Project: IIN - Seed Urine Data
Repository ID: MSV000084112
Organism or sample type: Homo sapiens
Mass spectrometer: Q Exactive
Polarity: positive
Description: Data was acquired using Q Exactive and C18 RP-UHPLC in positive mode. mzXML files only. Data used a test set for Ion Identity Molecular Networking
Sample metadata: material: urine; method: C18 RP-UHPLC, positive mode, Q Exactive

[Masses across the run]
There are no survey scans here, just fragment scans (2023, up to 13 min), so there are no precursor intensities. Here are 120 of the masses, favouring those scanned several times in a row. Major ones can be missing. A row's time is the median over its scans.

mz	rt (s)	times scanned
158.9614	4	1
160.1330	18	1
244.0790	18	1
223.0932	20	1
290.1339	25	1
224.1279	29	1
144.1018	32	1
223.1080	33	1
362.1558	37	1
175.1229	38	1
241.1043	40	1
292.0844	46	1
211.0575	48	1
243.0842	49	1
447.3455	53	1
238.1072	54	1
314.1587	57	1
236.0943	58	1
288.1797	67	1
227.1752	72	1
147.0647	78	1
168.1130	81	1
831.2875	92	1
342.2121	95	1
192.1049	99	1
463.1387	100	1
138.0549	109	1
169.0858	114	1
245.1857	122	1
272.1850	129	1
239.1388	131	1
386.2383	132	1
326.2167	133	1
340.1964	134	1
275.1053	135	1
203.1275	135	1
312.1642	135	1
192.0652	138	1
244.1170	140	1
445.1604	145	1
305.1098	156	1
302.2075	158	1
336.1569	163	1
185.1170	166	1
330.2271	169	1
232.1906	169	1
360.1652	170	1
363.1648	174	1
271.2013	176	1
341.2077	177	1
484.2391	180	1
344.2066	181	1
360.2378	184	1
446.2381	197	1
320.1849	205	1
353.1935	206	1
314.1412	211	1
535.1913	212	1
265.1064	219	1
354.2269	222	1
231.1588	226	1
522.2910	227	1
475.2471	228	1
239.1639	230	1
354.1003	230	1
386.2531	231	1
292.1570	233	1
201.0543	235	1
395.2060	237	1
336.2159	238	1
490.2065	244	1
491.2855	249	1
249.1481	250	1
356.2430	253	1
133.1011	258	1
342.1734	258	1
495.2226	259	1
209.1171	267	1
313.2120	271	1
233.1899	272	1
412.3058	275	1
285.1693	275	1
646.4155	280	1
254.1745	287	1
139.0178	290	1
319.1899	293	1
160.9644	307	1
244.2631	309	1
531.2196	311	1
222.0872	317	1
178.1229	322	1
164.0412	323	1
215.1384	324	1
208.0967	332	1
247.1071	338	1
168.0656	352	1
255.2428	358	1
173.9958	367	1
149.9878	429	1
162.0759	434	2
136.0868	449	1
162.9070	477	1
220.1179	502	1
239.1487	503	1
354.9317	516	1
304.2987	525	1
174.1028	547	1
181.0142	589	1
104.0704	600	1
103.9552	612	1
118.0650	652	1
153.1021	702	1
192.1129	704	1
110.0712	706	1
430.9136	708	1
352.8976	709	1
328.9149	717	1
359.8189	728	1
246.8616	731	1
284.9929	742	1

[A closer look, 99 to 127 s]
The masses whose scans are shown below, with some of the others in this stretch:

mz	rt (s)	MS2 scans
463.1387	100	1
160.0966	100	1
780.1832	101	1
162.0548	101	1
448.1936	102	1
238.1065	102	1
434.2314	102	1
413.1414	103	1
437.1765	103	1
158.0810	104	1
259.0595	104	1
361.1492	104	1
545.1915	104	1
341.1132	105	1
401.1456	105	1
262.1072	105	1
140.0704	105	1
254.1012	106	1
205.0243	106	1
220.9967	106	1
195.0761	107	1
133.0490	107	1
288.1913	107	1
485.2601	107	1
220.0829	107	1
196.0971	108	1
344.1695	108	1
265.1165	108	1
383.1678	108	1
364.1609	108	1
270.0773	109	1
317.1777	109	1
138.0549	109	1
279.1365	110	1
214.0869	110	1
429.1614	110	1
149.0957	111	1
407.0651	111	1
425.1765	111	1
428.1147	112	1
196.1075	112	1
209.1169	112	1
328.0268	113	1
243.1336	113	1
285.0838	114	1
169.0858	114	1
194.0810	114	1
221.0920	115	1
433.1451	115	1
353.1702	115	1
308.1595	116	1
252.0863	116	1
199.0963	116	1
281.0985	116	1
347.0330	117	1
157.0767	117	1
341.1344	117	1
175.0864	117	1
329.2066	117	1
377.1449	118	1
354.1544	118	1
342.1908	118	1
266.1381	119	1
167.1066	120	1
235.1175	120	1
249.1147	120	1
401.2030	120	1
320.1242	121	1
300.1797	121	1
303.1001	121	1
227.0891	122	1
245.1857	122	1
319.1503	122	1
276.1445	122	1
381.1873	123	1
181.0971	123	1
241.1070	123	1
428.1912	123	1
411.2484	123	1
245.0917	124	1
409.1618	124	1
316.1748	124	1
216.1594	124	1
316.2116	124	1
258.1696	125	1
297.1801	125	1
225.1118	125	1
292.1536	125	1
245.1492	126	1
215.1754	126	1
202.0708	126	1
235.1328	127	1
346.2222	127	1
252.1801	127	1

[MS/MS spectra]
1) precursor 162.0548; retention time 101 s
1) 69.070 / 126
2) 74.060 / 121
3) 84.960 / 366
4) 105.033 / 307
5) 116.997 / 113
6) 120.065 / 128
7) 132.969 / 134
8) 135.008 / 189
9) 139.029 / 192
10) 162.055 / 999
Tentative composition C9H8NO2+.

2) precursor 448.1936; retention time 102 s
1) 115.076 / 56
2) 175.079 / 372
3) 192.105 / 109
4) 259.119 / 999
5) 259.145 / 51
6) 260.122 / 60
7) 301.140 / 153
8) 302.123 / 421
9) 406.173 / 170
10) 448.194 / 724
[M+H]+ of C19H25N7O6; best candidate, uncertain: NC1=NC2NCC(CNc3ccc(C(=O)NC(CCC(=O)O)C(=O)O)cc3)NC2C(=O)N1. Estimated probability 0.56. Class: Carboxylic acids and derivatives.
Peaks:
- m/z 448.194 C19H26N7O6+ (precursor)
- m/z 406.173 C18H24N5O6+ loss of CH2N2
- m/z 302.123 C14H16N5O3+
- m/z 259.145 C15H19N2O2+
- m/z 115.076 C6H11O2+
Possible structures for C19H25N7O6 [M+H]+ (probability):
- NC1=NC2NCC(CNc3ccc(C(=O)NC(CCC(=O)O)C(=O)O)cc3)NC2C(=O)N1, p=56%
- something else, p=44%

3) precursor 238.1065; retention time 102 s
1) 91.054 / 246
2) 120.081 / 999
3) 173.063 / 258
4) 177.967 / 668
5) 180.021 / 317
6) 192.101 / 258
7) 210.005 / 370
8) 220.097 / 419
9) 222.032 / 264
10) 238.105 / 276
Composition C12H16NO4+; not identified further. This scan alone may not settle the call. Much of the strong signal is not assigned to this ion.

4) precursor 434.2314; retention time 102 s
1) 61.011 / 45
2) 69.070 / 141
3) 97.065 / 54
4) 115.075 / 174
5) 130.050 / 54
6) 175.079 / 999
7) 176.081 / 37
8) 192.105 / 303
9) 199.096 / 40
Candidate ion formulas, none certain: C19H36N3O6S+, score 0.64. The first would be C19H35N3O6S as [M+H]+. If C19H36N3O6S+: fragments: 192.105 C8H18NO2S+, 175.079 C8H15O2S+, 130.050 C5H8NO3+, 115.075 C6H11O2+, 97.065 C6H9O+, 69.070 C5H9+, 61.011 C2H5S+.

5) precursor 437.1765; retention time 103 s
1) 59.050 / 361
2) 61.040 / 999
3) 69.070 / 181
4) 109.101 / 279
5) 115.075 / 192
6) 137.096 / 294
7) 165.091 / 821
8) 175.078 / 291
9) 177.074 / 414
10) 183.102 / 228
Tentative composition C17H29N2O11+. Estimated probability 0.51.
Peaks:
- m/z 183.102 C10H15O3+
- m/z 165.091 C10H13O2+
- m/z 137.096 C9H13O+
- m/z 115.075 C6H11O2+
- m/z 109.101 C8H13+
- m/z 69.070 C5H9+
- m/z 59.050 C3H7O+

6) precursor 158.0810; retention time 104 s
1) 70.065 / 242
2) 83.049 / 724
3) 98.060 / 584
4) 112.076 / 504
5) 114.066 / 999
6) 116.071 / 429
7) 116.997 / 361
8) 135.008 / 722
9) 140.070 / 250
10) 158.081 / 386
C7H12NO3+; most likely C7H11NO3 as [M+H]+. No structure assigned. Estimated probability 0.87.
Peaks:
- m/z 158.081 C7H12NO3+ (precursor)
- m/z 140.070 C7H10NO2+ loss of H2O
- m/z 116.071 C5H10NO2+ loss of C2H2O
- m/z 112.076 C6H10NO+ loss of CH2O2
- m/z 98.060 C5H8NO+ loss of C2H4O2
- m/z 83.049 C5H7O+ loss of C2H5NO2
- m/z 70.065 C4H8N+ loss of C3H4O3

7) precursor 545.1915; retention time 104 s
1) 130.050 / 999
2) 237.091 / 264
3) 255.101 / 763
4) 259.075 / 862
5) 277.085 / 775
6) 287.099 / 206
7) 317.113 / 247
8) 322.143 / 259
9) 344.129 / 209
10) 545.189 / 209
Small ions: 130.050 C5H8NO3+.

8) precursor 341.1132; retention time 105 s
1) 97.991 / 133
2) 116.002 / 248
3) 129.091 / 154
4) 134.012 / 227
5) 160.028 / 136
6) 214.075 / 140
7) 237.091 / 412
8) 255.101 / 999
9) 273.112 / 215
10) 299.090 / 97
Likely metal adduct ion. Estimated probability 0.54.

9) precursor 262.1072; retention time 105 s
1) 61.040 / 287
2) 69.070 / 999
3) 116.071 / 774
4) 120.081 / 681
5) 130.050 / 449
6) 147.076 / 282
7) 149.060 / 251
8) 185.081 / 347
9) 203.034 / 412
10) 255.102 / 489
Tentative composition C14H16NO4+. Estimated probability 0.76.
Peaks:
- m/z 203.034 C11H7O4+ loss of C3H9N
- m/z 185.081 C9H13O4+ loss of C5H3N
- m/z 149.060 C9H9O2+
- m/z 130.050 C5H8NO3+
- m/z 120.081 C8H10N+
- m/z 116.071 C5H10NO2+
- m/z 69.070 C5H9+

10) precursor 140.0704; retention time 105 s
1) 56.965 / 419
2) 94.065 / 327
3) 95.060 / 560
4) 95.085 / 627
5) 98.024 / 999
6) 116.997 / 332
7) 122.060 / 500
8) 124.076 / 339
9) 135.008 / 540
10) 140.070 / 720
Composition C7H10NO2+; not identified further.

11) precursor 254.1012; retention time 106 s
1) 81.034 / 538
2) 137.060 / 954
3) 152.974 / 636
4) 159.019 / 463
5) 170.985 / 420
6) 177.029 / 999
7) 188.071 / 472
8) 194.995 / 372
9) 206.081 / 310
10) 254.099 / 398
Tentative composition C12H16NO5+. Estimated probability 0.50.
Peaks:
- m/z 206.081 C11H12NO3+ loss of CH4O2
- m/z 188.071 C11H10NO2+
- m/z 137.060 C8H9O2+
- m/z 81.034 C5H5O+

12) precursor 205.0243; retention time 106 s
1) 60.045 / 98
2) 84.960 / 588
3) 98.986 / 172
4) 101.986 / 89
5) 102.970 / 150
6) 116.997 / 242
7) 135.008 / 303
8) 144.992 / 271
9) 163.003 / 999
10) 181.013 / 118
Reads as calcium adduct ion (CaC3H9N4O4+). Estimated probability 0.82.

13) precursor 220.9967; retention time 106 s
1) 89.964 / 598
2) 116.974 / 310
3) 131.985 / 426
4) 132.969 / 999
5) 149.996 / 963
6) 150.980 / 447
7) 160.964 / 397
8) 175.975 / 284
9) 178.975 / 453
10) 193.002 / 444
Likely inorganic or metal-containing ion. Estimated probability 0.80.

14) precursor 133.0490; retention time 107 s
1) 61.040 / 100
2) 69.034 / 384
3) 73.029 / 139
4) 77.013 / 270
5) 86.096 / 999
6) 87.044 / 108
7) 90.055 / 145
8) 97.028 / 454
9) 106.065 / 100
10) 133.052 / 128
Neutral losses: 2 H2O to 97.028, CH2O2 to 87.044, C2H4O2 to 73.029, CH2O2 + H2O to 69.034. Small ions: 87.044 C4H7O2+, 73.029 C3H5O2+, 69.034 C4H5O+.

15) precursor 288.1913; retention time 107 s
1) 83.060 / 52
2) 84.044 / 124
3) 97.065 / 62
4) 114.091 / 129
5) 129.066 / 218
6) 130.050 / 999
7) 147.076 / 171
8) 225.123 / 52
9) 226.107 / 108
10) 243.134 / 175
Probably FA 8:1 amide of glutamine, C13H22N2O4, as [M+NH4]+. Estimated probability 0.80.
Peaks:
- m/z 243.134 C11H19N2O4+ loss of C2H7N
- m/z 225.123 C11H17N2O3+
- m/z 147.076 C5H11N2O3+
- m/z 130.050 C5H8NO3+
- m/z 129.066 C5H9N2O2+
- m/z 114.091 C6H12NO+
- m/z 97.065 C6H9O+
- m/z 84.044 C4H6NO+
- m/z 83.060 C4H7N2+

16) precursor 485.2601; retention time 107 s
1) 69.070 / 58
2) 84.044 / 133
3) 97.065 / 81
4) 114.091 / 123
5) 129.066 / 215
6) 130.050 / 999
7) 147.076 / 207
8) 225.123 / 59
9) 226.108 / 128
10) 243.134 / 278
Tentative composition C22H37N4O8+. Estimated probability 0.83.
Peaks:
- m/z 243.134 C11H19N2O4+
- m/z 226.108 C11H16NO4+
- m/z 225.123 C11H17N2O3+
- m/z 147.076 C5H11N2O3+
- m/z 130.050 C5H8NO3+
- m/z 129.066 C5H9N2O2+
- m/z 114.091 C6H12NO+
- m/z 97.065 C6H9O+
- m/z 84.044 C4H6NO+
- m/z 69.070 C5H9+

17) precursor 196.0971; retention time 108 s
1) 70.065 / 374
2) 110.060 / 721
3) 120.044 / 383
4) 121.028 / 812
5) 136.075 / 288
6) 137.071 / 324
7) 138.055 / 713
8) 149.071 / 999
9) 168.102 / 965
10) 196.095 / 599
Composition C10H14NO3+; not identified further. Estimated probability 0.91.
Peaks:
- m/z 196.095 C10H14NO3+ (precursor)
- m/z 168.102 C9H14NO2+ loss of CO
- m/z 138.055 C7H8NO2+ loss of C3H6O
- m/z 136.075 C8H10NO+ loss of C2H4O2
- m/z 121.028 C7H5O2+ loss of C3H9NO
- m/z 120.044 C7H6NO+ loss of C3H8O2
- m/z 110.060 C6H8NO+ loss of C4H6O2
- m/z 70.065 C4H8N+

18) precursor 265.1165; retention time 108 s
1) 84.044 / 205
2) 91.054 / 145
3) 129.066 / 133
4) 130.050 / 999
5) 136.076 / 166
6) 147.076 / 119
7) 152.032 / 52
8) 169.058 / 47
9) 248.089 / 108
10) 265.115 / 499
Composition C13H17N2O4+; not identified further. Estimated probability 1.00. Class: Carboxylic acids and derivatives.
Peaks:
- m/z 265.115 C13H17N2O4+ (precursor)
- m/z 147.076 C5H11N2O3+
- m/z 136.076 C8H10NO+
- m/z 130.050 C5H8NO3+
- m/z 129.066 C5H9N2O2+
- m/z 91.054 C7H7+
- m/z 84.044 C4H6NO+

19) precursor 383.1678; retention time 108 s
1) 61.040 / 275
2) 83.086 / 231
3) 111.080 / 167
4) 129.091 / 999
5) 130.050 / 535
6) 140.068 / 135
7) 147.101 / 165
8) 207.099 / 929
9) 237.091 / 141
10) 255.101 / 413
Small ions: 130.050 C5H8NO3+, 129.091 C7H13O2+, 111.080 C7H11O+, 83.086 C6H11+.

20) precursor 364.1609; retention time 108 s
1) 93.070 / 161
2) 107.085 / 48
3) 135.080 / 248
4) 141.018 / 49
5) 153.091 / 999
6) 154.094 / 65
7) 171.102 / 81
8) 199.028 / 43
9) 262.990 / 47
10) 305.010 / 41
C15H26NO9+; most likely C15H22O9 as [M+NH4]+. No structure assigned. Estimated probability 0.97.
Peaks:
- m/z 171.102 C9H15O3+
- m/z 153.091 C9H13O2+
- m/z 141.018 C6H5O4+
- m/z 135.080 C9H11O+
- m/z 107.085 C8H11+
- m/z 93.070 C7H9+

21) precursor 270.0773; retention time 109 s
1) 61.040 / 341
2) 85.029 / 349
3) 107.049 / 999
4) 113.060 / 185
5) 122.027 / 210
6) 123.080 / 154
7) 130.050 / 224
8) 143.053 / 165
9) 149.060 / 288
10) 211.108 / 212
Tentative composition C15H12NO4+. Estimated probability 0.60.
Peaks:
- m/z 149.060 C9H9O2+
- m/z 107.049 C7H7O+
- m/z 85.029 C4H5O2+

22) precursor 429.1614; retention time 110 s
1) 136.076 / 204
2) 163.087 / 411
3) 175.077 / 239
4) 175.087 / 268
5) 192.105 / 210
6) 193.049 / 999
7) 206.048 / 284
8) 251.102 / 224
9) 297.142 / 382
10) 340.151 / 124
Small ions: 136.076 C8H10NO+. Possible markers: 136.076 (tyrosine immonium).

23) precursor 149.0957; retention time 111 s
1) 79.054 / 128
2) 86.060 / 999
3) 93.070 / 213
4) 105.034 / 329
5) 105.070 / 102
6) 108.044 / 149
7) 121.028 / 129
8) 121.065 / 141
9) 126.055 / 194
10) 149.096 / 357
Tentative composition C10H13O+. Another ion of the same compound would help confirm this.

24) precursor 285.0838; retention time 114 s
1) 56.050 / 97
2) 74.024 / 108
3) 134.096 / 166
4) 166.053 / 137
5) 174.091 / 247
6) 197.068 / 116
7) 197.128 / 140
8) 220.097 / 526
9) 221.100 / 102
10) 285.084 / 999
C13H14N2NaO4+; most likely C13H14N2O4 as [M+Na]+. No structure assigned. Another ion of the same compound would help confirm this. Estimated probability 0.92.
Peaks:
- m/z 285.084 C13H14N2NaO4+ (precursor)
- m/z 220.097 C12H14NO3+ loss of CNNaO
- m/z 197.068 C10H10N2NaO+ loss of C3H4O3
- m/z 174.091 C11H12NO+
- m/z 166.053 C11H6N2+•
- m/z 134.096 C9H12N+
- m/z 74.024 C2H4NO2+
- m/z 56.050 C3H6N+

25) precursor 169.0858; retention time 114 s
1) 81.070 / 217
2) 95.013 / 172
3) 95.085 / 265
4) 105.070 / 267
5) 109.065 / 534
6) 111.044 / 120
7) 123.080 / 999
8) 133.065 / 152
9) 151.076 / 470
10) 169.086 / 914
Best formula C9H12O3 as [M+H]+; not identified further.
Peaks:
- m/z 169.086 C9H13O3+ (precursor)
- m/z 151.076 C9H11O2+ loss of H2O
- m/z 133.065 C9H9O+ loss of 2 H2O
- m/z 123.080 C8H11O+ loss of CH2O2
- m/z 111.044 C6H7O2+ loss of C3H6O
- m/z 109.065 C7H9O+ loss of C2H4O2
- m/z 105.070 C8H9+ loss of CH2O2 + H2O
- m/z 95.085 C7H11+ loss of C2H2O3
- m/z 95.013 C5H3O2+ loss of C4H10O
- m/z 81.070 C6H9+ loss of C3H4O3

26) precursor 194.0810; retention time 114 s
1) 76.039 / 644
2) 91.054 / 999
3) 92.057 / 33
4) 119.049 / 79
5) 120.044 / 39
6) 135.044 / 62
Phenylacetylglycine, O=C(O)CNC(=O)Cc1ccccc1; C10H11NO3, [M+H]+. No standard was run. Estimated probability 0.92.
Peaks:
- m/z 135.044 C8H7O2+ loss of C2H5NO
- m/z 119.049 C8H7O+ loss of C2H5NO2
- m/z 91.054 C7H7+ benzyl/tropylium
- m/z 76.039 C2H6NO2+
Possible structures for C10H11NO3 [M+H]+ (probability):
- Phenylacetylglycine, O=C(O)CNC(=O)Cc1ccccc1, p=92%
- something else, p=8%

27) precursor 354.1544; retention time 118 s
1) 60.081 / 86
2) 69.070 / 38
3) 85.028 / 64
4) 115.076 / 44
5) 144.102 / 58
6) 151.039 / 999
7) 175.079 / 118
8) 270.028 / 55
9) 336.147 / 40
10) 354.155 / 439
Composition C17H24NO7+; not identified further. Estimated probability 0.98.
Peaks:
- m/z 354.155 C17H24NO7+ (precursor)
- m/z 151.039 C8H7O3+
- m/z 144.102 C7H14NO2+
- m/z 115.076 C6H11O2+
- m/z 85.028 C4H5O2+
- m/z 60.081 C3H10N+

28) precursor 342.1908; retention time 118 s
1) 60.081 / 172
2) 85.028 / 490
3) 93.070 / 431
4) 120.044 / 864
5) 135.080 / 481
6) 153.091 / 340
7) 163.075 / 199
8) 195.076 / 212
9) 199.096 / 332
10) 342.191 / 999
[M+H]+ of CAR 10:3;O2, C17H27NO6 (rule-based lipid annotation). The places of the oxygens and of any double bond are not determined.
Peaks:
- m/z 342.191 C17H28NO6+ (precursor)
- m/z 199.096 C10H15O4+
- m/z 163.075 C10H11O2+
- m/z 153.091 C9H13O2+
- m/z 135.080 C9H11O+
- m/z 120.044 C7H6NO+
- m/z 93.070 C7H9+
- m/z 85.028 C4H5O2+
- m/z 60.081 C3H10N+

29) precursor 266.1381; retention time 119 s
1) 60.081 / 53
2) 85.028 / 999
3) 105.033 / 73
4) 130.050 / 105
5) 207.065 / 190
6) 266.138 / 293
C14H20NO4, seen as [M]+. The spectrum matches Benzoyl-carnitine, C[N+](C)(C)CC(CC(=O)O)OC(=O)c1ccccc1 (MSI level 2).
Peaks:
- m/z 266.138 C14H20NO4+ (precursor)
- m/z 207.065 C11H11O4+ loss of C3H9N
- m/z 105.033 C7H5O+ benzoyl
- m/z 85.028 C4H5O2+ acylcarnitine marker
- m/z 60.081 C3H10N+ protonated trimethylamine

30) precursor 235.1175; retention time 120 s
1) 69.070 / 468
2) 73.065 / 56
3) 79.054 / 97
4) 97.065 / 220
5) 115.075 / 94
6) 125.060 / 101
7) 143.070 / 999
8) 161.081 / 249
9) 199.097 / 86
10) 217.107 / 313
C10H19O6+; most likely C10H18O6 as [M+H]+. No structure assigned. Estimated probability 0.98.
Peaks:
- m/z 217.107 C10H17O5+ loss of H2O
- m/z 199.097 C10H15O4+ loss of 2 H2O
- m/z 161.081 C7H13O4+ loss of C3H6O2
- m/z 143.070 C7H11O3+ loss of C3H8O3
- m/z 125.060 C7H9O2+
- m/z 115.075 C6H11O2+
- m/z 97.065 C6H9O+
- m/z 79.054 C6H7+
- m/z 73.065 C4H9O+
- m/z 69.070 C5H9+
Possible structures for C10H18O6 [M+H]+ (probability):
- 7-(2,3-dihydroxypropoxy)-7-oxoheptanoic acid, O=C(O)CCCCCC(=O)OCC(O)CO (in silico), p=12%
- O=C(O)CCCCCC(=O)OC(CO)CO (in silico), p=5%
- CC(CC(C)C(=O)OC(CO)CO)C(=O)O, p=3%
- something else, p=80%

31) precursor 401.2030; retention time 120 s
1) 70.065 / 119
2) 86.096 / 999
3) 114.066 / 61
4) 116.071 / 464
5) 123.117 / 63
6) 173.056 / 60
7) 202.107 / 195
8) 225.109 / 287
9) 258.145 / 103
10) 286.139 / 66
C17H29N4O7+; most likely C17H28N4O7 as [M+H]+. No structure assigned. Estimated probability 0.99.
Peaks:
- m/z 286.139 C12H20N3O5+
- m/z 258.145 C11H20N3O4+
- m/z 225.109 C7H17N2O6+
- m/z 202.107 C9H16NO4+
- m/z 173.056 C6H9N2O4+
- m/z 123.117 C9H15+
- m/z 116.071 C5H10NO2+
- m/z 114.066 C4H8N3O+
- m/z 86.096 C5H12N+
- m/z 70.065 C4H8N+

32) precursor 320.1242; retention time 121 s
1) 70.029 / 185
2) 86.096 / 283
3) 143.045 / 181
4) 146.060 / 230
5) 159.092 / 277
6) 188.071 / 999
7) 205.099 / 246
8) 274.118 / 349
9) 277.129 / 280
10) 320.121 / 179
C15H18N3O5+; most likely C15H17N3O5 as [M+H]+. No structure assigned. Estimated probability 0.97.
Peaks:
- m/z 320.121 C15H18N3O5+ (precursor)
- m/z 274.118 C14H16N3O3+ loss of CH2O2
- m/z 188.071 C11H10NO2+
- m/z 159.092 C10H11N2+
- m/z 146.060 C9H8NO+
- m/z 143.045 C5H7N2O3+
- m/z 86.096 C5H12N+
- m/z 70.029 C3H4NO+
Possible structures for C15H17N3O5 [M+H]+ (probability):
- aspartyltryptophan, NC(CC(=O)O)C(=O)NC(Cc1c[nH]c2ccccc12)C(=O)O, p=44%
- something else, p=56%

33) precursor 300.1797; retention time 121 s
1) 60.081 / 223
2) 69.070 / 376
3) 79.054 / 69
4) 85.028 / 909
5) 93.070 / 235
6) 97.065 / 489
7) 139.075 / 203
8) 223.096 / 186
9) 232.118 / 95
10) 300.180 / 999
[M+H]+ of CAR 8:2;O, C15H25NO5 (rule-based lipid annotation).
Peaks:
- m/z 300.180 C15H26NO5+ (precursor)
- m/z 232.118 C10H18NO5+ loss of C5H8
- m/z 223.096 C12H15O4+
- m/z 139.075 C8H11O2+
- m/z 97.065 C6H9O+
- m/z 93.070 C7H9+
- m/z 85.028 C4H5O2+
- m/z 79.054 C6H7+
- m/z 69.070 C5H9+
- m/z 60.081 C3H10N+

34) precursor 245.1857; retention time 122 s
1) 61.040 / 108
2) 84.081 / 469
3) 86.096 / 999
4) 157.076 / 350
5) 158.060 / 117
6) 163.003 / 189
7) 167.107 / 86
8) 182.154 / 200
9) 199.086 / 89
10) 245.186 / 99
C12H25N2O3+; most likely C12H24N2O3 as [M+H]+. No structure assigned. Estimated probability 0.96.
Peaks:
- m/z 245.186 C12H25N2O3+ (precursor)
- m/z 182.154 C11H20NO+ loss of CH5NO2
- m/z 167.107 C10H15O2+
- m/z 86.096 C5H12N+
- m/z 84.081 C5H10N+

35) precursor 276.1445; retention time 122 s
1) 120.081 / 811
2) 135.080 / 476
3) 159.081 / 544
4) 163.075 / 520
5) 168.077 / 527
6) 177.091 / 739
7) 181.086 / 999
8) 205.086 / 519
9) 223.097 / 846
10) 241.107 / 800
Composition C12H22NO6+; not identified further. Estimated probability 0.99.
Peaks:
- m/z 241.107 C12H17O5+ loss of H2O + NH3
- m/z 223.097 C12H15O4+ loss of 2 H2O + NH3
- m/z 205.086 C12H13O3+
- m/z 181.086 C10H13O3+
- m/z 177.091 C11H13O2+
- m/z 163.075 C10H11O2+
- m/z 159.081 C11H11O+
- m/z 135.080 C9H11O+

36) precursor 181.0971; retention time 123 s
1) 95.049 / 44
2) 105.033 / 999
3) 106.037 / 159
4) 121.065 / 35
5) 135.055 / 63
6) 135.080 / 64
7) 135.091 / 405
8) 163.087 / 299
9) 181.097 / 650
Composition C9H13N2O2+; not identified further. Estimated probability 0.99.
Peaks:
- m/z 181.097 C9H13N2O2+ (precursor)
- m/z 163.087 C9H11N2O+ loss of H2O
- m/z 135.091 C8H11N2+ loss of CH2O2
- m/z 135.055 C7H7N2O+ loss of C2H6O
- m/z 105.033 C7H5O+ loss of C2H8N2O
- m/z 95.049 C6H7O+ loss of C3H6N2O

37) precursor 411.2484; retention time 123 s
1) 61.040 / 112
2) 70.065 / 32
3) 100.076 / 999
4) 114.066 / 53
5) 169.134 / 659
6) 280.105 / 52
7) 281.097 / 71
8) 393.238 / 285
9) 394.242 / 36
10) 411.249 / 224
Tentative composition C21H35N2O6+. Estimated probability 0.53.
Peaks:
- m/z 411.249 C21H35N2O6+ (precursor)
- m/z 393.238 C21H33N2O5+ loss of H2O
- m/z 169.134 C9H17N2O+
- m/z 100.076 C5H10NO+

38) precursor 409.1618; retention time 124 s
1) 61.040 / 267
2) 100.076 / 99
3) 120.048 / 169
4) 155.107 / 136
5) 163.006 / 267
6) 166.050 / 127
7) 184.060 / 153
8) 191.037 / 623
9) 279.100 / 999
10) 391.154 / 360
C16H29N2O8S+; most likely C16H28N2O8S as [M+H]+. No structure assigned. Estimated probability 0.95.
Peaks:
- m/z 391.154 C16H27N2O7S+ loss of H2O
- m/z 279.100 C10H19N2O5S+
- m/z 191.037 C7H11O4S+
- m/z 184.060 C8H10NO4+
- m/z 166.050 C8H8NO3+
- m/z 163.006 C5H7O4S+
- m/z 155.107 C9H15O2+
- m/z 120.048 C4H10NOS+
- m/z 100.076 C5H10NO+

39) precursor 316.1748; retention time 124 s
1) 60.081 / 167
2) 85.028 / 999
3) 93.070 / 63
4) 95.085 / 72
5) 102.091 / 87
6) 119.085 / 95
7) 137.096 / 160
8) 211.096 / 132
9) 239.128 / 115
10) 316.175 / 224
[M+H]+ of CAR 8:2;O2, C15H25NO6 (rule-based lipid annotation). The places of the oxygens and of any double bond are not determined.
Peaks:
- m/z 316.175 C15H26NO6+ (precursor)
- m/z 239.128 C13H19O4+ loss of C2H7NO2
- m/z 211.096 C11H15O4+
- m/z 137.096 C9H13O+
- m/z 119.085 C9H11+
- m/z 102.091 C5H12NO+
- m/z 95.085 C7H11+
- m/z 93.070 C7H9+
- m/z 85.028 C4H5O2+
- m/z 60.081 C3H10N+

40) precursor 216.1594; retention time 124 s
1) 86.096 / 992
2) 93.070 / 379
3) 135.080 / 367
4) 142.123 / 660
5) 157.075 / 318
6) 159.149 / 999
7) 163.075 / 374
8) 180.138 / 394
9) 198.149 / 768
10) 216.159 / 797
Composition C11H22NO3+; not identified further. Estimated probability 0.94.
Peaks:
- m/z 216.159 C11H22NO3+ (precursor)
- m/z 198.149 C11H20NO2+ loss of H2O
- m/z 180.138 C11H18NO+ loss of 2 H2O
- m/z 135.080 C9H11O+
- m/z 93.070 C7H9+

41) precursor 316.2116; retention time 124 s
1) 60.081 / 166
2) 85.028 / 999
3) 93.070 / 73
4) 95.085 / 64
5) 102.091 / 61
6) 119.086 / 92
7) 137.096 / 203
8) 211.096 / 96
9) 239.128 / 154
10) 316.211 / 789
Level 3: CAR 9:1;O | C16H29NO5 | [M+H]+.
Peaks:
- m/z 316.211 C16H30NO5+ (precursor)
- m/z 239.128 C13H19O4+
- m/z 137.096 C9H13O+
- m/z 119.086 C9H11+
- m/z 102.091 C5H12NO+
- m/z 95.085 C7H11+
- m/z 93.070 C7H9+
- m/z 85.028 C4H5O2+
- m/z 60.081 C3H10N+

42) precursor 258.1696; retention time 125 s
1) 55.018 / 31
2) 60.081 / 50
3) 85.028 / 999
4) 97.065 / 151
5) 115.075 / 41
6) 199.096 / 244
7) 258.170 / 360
[M+H]+ of CAR 6:1, C13H23NO4 (rule-based lipid annotation).
Peaks:
- m/z 258.170 C13H24NO4+ (precursor)
- m/z 199.096 C10H15O4+ loss of C3H9N
- m/z 115.075 C6H11O2+
- m/z 97.065 C6H9O+
- m/z 85.028 C4H5O2+
- m/z 60.081 C3H10N+

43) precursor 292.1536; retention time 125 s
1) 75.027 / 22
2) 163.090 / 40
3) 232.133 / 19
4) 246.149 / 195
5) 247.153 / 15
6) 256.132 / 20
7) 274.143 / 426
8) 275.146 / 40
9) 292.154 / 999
C16H22NO4+; most likely C16H21NO4 as [M+H]+. No structure assigned. Estimated probability 0.84.
Peaks:
- m/z 292.154 C16H22NO4+ (precursor)
- m/z 274.143 C16H20NO3+ loss of H2O
- m/z 256.132 C16H18NO2+ loss of 2 H2O
- m/z 246.149 C15H20NO2+ loss of CH2O2
- m/z 232.133 C14H18NO2+ loss of C2H4O2
Possible structures for C16H21NO4 [M+H]+ (probability):
- O=C1CC2CC3C(=O)C4(O)N5CCCC13C4(C2)C(O)CC5, p=21%
- O=C1C=C2C(O)(CCCN3CCC4=CCC(O)CC423)CO1, p=4%
- something else, p=75%

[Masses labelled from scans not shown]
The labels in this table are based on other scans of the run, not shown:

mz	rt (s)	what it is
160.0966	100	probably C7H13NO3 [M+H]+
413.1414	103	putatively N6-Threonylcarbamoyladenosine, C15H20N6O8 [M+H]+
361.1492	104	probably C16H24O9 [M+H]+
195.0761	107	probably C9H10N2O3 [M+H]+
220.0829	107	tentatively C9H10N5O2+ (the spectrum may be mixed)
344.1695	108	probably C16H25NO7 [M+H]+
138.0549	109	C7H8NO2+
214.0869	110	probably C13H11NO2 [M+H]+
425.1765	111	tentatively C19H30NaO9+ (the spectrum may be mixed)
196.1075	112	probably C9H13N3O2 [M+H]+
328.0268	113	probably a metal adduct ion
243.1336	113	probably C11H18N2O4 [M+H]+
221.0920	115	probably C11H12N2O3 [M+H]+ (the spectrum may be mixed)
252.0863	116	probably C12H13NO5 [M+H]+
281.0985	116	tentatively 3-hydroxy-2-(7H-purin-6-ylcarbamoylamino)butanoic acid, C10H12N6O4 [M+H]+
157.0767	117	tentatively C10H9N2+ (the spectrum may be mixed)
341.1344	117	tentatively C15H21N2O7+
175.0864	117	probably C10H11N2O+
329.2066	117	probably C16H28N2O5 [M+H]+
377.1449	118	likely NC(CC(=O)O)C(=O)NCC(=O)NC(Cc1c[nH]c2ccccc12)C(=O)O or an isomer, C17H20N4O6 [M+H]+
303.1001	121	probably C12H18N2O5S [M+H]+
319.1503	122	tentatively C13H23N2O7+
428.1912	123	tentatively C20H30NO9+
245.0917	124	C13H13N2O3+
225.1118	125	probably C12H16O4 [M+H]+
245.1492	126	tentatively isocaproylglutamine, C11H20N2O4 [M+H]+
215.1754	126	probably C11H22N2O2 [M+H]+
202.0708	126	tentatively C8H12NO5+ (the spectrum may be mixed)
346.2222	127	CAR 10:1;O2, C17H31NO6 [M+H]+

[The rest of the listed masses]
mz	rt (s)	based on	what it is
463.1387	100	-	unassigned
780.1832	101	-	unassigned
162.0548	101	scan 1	tentatively C9H8NO2+
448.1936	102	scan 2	tentatively NC1=NC2NCC(CNc3ccc(C(=O)NC(CCC(=O)O)C(=O)O)cc3)NC2C(=O)N1, C19H25N7O6 [M+H]+
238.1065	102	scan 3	probably C12H16NO4+ (the spectrum may be mixed)
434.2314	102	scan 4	unassigned
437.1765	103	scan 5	tentatively C17H29N2O11+
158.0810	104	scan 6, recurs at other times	probably C7H11NO3 [M+H]+ (perhaps background, or a peak's tail)
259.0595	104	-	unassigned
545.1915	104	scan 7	unassigned
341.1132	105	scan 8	probably a metal adduct ion
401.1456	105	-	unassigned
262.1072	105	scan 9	tentatively C14H16NO4+
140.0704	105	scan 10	probably C7H10NO2+
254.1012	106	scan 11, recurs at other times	tentatively C12H16NO5+ (perhaps background, or a peak's tail)
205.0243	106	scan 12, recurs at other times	probably a calcium adduct ion (perhaps background, or a peak's tail)
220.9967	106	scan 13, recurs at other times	probably an inorganic or metal-containing ion (perhaps background, or a peak's tail)
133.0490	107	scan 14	unassigned
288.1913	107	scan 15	likely FA 8:1 amide of glutamine, C13H22N2O4 [M+NH4]+
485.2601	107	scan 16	tentatively C22H37N4O8+
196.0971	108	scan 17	C10H14NO3+
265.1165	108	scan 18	C13H17N2O4+
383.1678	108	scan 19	unassigned
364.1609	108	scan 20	probably C15H22O9 [M+NH4]+
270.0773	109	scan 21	tentatively C15H12NO4+
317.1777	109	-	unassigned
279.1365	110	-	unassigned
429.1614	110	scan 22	unassigned
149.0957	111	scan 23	tentatively C10H13O+
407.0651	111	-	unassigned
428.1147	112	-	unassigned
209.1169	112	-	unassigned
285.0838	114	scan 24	probably C13H14N2O4 [M+Na]+
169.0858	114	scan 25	probably C9H12O3 [M+H]+
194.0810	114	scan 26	Phenylacetylglycine, C10H11NO3 [M+H]+
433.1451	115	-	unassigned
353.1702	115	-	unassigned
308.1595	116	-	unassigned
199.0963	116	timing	probably [M+H-2H2O]+ of the molecule that gives 235.1175 (C10H18O6)
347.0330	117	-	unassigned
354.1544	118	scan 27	C17H24NO7+
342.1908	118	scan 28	CAR 10:3;O2, C17H27NO6 [M+H]+
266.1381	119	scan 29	putatively Benzoyl-carnitine, C14H20NO4 [M]+
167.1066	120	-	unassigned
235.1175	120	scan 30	probably C10H18O6 [M+H]+
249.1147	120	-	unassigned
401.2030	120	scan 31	probably C17H28N4O7 [M+H]+
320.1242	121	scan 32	probably C15H17N3O5 [M+H]+
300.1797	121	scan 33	CAR 8:2;O, C15H25NO5 [M+H]+
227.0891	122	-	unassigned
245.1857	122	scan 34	probably C12H24N2O3 [M+H]+
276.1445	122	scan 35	C12H22NO6+
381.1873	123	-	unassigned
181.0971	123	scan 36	C9H13N2O2+
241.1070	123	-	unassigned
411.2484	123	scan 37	tentatively C21H35N2O6+
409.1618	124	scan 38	probably C16H28N2O8S [M+H]+
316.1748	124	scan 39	CAR 8:2;O2, C15H25NO6 [M+H]+
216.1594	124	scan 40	C11H22NO3+
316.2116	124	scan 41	CAR 9:1;O, C16H29NO5 [M+H]+
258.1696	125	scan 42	CAR 6:1, C13H23NO4 [M+H]+
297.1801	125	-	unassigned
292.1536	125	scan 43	probably C16H21NO4 [M+H]+
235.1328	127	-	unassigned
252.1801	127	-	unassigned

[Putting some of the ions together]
- At 120 s, 2 masses probably come from one molecule, C10H18O6: 235.1175 [M+H]+ and 199.0963 [M+H-2H2O]+.